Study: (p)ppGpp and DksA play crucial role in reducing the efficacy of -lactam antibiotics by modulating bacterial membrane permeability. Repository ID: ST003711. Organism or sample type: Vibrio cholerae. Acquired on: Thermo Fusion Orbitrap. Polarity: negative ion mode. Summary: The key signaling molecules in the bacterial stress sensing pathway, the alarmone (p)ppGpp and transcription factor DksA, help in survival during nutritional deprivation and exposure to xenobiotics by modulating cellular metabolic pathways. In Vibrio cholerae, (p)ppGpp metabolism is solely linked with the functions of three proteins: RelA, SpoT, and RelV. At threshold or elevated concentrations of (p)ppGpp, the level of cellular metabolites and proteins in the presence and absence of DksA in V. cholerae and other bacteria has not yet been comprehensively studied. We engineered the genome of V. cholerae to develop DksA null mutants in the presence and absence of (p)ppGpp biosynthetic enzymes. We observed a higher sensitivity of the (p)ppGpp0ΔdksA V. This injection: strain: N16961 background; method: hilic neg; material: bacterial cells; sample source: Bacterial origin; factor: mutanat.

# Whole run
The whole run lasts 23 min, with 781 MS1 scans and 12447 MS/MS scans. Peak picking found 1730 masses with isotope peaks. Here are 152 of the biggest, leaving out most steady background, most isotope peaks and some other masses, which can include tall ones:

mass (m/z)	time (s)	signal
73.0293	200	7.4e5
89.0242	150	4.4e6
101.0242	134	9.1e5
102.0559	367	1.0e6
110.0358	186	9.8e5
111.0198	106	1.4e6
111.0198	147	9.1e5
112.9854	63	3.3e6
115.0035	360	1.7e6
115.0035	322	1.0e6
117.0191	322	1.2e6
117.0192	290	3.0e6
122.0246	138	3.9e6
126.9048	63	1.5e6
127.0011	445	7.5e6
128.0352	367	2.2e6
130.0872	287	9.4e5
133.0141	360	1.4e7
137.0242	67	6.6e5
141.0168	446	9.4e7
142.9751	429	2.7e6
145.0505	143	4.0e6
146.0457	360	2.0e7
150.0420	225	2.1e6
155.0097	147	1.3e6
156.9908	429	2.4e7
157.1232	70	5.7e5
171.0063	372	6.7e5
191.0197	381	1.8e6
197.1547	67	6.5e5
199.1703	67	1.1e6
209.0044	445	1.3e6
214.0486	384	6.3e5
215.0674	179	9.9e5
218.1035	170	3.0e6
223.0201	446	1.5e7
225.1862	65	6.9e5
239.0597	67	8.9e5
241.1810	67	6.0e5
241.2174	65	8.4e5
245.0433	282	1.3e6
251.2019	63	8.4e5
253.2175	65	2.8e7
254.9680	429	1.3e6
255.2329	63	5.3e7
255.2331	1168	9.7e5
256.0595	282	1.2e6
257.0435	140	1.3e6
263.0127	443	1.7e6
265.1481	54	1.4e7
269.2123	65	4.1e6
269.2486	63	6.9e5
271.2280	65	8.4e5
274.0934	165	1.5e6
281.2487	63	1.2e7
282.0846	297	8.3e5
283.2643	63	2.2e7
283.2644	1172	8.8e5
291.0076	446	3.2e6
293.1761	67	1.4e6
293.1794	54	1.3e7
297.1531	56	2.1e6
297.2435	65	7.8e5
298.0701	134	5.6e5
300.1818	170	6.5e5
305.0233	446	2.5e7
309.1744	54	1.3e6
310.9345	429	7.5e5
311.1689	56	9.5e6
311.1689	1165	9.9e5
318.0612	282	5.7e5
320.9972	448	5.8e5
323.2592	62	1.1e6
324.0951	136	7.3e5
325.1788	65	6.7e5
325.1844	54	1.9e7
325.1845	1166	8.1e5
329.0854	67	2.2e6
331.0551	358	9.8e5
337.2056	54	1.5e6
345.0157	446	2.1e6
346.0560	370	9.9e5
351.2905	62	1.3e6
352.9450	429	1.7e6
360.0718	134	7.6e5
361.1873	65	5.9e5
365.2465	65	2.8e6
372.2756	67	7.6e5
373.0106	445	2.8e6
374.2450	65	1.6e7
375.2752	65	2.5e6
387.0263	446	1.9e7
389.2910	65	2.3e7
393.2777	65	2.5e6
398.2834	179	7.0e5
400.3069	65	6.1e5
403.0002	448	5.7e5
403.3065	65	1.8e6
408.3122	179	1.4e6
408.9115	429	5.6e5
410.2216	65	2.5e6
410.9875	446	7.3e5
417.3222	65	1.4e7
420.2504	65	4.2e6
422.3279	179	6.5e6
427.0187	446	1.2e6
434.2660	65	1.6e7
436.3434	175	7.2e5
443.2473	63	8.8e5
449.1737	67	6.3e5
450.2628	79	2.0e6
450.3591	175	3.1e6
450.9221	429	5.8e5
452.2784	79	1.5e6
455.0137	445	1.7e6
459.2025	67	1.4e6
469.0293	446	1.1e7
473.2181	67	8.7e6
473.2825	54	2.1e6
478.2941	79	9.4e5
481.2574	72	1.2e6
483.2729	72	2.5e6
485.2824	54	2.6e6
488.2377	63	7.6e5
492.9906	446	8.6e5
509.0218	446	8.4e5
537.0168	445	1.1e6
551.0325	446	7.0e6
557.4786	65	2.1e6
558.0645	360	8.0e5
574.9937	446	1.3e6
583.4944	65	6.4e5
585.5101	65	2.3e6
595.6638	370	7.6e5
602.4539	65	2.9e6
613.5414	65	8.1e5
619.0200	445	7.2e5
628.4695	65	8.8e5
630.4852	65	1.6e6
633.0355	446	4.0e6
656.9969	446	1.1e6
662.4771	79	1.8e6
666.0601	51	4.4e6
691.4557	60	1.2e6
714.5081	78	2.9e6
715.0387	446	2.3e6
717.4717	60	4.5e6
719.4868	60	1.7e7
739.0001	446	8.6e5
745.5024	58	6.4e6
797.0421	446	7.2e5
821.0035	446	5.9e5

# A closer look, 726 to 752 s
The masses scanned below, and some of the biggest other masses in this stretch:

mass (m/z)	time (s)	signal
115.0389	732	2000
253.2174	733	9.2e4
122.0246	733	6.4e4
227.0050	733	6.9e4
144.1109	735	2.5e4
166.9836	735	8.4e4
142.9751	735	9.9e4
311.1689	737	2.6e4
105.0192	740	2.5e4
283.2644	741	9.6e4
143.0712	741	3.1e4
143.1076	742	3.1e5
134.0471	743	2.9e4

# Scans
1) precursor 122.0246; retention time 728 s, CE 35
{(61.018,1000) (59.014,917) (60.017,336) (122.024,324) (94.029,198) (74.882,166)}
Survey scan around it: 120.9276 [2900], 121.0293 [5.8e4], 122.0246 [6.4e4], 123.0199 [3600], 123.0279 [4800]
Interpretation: C6H4NO2-; most likely C6H5NO2 as [M-H]-. No structure assigned.

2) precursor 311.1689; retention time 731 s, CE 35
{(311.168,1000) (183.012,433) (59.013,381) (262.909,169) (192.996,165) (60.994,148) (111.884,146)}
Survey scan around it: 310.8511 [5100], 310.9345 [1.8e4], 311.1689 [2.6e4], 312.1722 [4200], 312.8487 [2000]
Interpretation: C17H27O3S-; most likely C17H28O3S as [M-H]-. No structure assigned. This scan alone may not settle the call. Confidence 0.70.
Peaks:
311.168 precursor
183.012 C8H7O3S-
59.013 C2H3O2-
Candidates for C17H28O3S [M-H]-, with the chance of each:
4-undecan-3-ylbenzenesulfonic acid, CCCCCCCCC(CC)c1ccc(S(=O)(=O)O)cc1 (0.06)
4-undecylbenzenesulfonic acid, CCCCCCCCCCCc1ccc(S(=O)(=O)O)cc1 (0.04)
C11-LAS, CCCCCCC(CCCC)c1ccc(S(=O)(=O)O)cc1 (0.03)
none of these (0.87)

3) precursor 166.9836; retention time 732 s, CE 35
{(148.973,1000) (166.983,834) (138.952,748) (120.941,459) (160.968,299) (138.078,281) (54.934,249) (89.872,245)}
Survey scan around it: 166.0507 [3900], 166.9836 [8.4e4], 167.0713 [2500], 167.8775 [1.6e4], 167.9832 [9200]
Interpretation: Likely inorganic or metal-containing ion. This scan alone may not settle the call. Confidence 0.78.

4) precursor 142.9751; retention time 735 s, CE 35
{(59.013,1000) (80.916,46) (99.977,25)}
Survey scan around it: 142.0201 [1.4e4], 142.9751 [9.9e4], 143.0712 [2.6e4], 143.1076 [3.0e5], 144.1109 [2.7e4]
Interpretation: Best ion formula, uncertain: C2H4ClO5-. Another ion of the same compound would help confirm this. Confidence 0.59. The spectrum may be mixed.

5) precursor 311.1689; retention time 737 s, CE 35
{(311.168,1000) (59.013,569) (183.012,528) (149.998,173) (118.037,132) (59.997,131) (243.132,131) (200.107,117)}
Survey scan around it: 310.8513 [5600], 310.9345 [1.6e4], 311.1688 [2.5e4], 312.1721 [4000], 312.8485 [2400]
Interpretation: C17H27O3S-; most likely C17H28O3S as [M-H]-. No structure assigned. This scan alone may not settle the call. Confidence 0.70.
Peaks:
311.168 precursor
183.012 C8H7O3S-
59.013 C2H3O2-
Candidates for C17H28O3S [M-H]-, with the chance of each:
4-undecan-3-ylbenzenesulfonic acid, CCCCCCCCC(CC)c1ccc(S(=O)(=O)O)cc1 (0.06)
4-undecylbenzenesulfonic acid, CCCCCCCCCCCc1ccc(S(=O)(=O)O)cc1 (0.04)
C11-LAS, CCCCCCC(CCCC)c1ccc(S(=O)(=O)O)cc1 (0.03)
none of these (0.87)

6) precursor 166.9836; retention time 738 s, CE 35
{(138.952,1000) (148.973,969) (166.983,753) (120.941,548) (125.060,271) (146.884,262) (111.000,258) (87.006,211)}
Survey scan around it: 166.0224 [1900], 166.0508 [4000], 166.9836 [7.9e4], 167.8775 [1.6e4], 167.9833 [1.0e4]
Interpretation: Likely inorganic or metal-containing ion. This scan alone may not settle the call. Confidence 0.78.

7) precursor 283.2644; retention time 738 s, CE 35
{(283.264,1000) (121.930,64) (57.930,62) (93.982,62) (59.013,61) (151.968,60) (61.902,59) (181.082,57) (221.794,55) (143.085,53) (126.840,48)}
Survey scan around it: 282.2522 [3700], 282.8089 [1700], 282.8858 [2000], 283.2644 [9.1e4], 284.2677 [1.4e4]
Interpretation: Best ion formula, uncertain: C18H35O2-.

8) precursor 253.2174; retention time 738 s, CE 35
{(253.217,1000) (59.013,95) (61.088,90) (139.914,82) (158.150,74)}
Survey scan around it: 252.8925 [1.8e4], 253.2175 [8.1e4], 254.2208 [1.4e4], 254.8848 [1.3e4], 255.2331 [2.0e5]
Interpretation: Best ion formula, uncertain: C16H29O2-.

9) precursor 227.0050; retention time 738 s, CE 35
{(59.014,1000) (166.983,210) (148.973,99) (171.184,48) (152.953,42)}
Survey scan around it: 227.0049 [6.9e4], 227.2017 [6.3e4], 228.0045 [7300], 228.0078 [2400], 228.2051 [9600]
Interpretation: Losses from the precursor: C2H4O2 to 166.983. Ranked ion formulas (unconfirmed): C6H11O5S2- 0.49.

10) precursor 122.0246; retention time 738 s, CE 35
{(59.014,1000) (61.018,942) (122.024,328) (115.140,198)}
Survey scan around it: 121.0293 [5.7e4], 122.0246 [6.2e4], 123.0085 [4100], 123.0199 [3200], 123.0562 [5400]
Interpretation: Best ion formula, uncertain: C6H4NO2-.

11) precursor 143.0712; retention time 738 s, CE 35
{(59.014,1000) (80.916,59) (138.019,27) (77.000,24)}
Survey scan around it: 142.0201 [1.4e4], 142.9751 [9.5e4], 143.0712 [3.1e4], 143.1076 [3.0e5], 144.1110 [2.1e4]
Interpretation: C7H11O3-; most likely C7H12O3 as [M-H]-. No structure assigned. Confidence 0.79. The spectrum may be mixed.
Peaks:
59.014 C2H3O2- loss of C5H8O

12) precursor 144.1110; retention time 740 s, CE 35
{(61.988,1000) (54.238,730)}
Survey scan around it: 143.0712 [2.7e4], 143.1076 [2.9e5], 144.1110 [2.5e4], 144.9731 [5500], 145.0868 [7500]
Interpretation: Best ion formula, uncertain: C8H15O2-. What was isolated is the M+1 isotope of that ion.

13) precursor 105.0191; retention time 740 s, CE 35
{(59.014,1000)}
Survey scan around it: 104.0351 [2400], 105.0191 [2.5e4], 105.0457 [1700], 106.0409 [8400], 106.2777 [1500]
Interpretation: Best ion formula, uncertain: C3H5O4-. Confidence 0.89.
Peaks:
59.014 C2H3O2- loss of CH2O2

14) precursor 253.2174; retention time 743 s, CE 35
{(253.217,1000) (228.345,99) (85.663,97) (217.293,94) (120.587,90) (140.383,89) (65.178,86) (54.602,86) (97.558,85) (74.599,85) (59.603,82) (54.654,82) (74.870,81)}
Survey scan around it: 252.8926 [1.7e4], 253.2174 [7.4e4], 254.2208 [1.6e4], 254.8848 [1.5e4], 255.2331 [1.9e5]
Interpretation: Ion formula C16H29O2-; adduct and structure open. This scan alone may not settle the call.

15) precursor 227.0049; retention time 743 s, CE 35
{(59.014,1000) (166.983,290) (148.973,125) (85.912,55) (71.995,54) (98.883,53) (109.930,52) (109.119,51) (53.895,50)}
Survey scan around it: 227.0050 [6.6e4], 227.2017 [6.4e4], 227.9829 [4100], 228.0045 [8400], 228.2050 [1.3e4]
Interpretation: Ranked ion formulas (unconfirmed): C6H11O5S2- 0.14. The spectrum may be mixed.

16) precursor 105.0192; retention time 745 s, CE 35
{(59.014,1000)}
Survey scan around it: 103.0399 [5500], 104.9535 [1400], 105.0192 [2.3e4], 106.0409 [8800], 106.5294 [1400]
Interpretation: Ion formula C3H5O4-; adduct and structure open. This scan alone may not settle the call. Confidence 0.98.
Peaks:
59.014 C2H3O2- loss of CH2O2

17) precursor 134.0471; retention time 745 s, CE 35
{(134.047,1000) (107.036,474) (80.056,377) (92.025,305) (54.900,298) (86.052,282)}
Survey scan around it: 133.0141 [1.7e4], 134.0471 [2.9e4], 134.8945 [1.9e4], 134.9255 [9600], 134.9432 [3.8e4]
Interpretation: Best ion formula, uncertain: C5H4N5-.

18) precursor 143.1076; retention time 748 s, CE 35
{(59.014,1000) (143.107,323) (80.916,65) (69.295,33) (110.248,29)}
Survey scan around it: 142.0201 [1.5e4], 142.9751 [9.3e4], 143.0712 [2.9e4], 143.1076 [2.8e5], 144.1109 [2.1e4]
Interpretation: C8H15O2-; most likely C8H16O2 as [M-H]-. No structure assigned. Confidence 0.85.
Peaks:
143.107 precursor
59.014 C2H3O2- loss of C6H12
Candidates for C8H16O2 [M-H]-, with the chance of each:
octanoate, CCCCCCCC(=O)O (0.27)
Hexyl acetate, CCCCCCOC(C)=O (0.06)
none of these (0.67)

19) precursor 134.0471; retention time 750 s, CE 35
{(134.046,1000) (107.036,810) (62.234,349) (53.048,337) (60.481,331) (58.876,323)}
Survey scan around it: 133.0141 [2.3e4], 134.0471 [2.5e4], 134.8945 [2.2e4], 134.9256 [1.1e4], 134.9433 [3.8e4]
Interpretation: Best ion formula, uncertain: C5H4N5-. This scan alone may not settle the call.

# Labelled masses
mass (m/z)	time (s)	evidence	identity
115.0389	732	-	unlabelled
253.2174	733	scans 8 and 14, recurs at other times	tentatively C16H29O2- (perhaps background, or a peak's tail)
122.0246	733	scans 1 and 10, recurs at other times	probably C6H5NO2 [M-H]- (perhaps background, or a peak's tail)
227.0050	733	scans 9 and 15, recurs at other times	unlabelled (perhaps background, or a peak's tail)
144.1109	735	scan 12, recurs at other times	perhaps an isotope peak of C8H15O2- (perhaps background, or a peak's tail)
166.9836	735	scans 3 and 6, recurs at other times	probably an inorganic or metal-containing ion (perhaps background, or a peak's tail)
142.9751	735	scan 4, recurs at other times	tentatively C2H4ClO5- (the spectrum may be mixed) (perhaps background, or a peak's tail)
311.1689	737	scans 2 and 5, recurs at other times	probably C17H28O3S [M-H]- (perhaps background, or a peak's tail)
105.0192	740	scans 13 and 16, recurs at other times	tentatively C3H5O4- (perhaps background, or a peak's tail)
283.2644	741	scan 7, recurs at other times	tentatively C18H35O2- (perhaps background, or a peak's tail)
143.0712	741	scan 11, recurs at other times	probably C7H12O3 [M-H]- (the spectrum may be mixed) (perhaps background, or a peak's tail)
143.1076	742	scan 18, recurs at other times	probably C8H16O2 [M-H]- (perhaps background, or a peak's tail)
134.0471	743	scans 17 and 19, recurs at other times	tentatively C5H4N5- (perhaps background, or a peak's tail)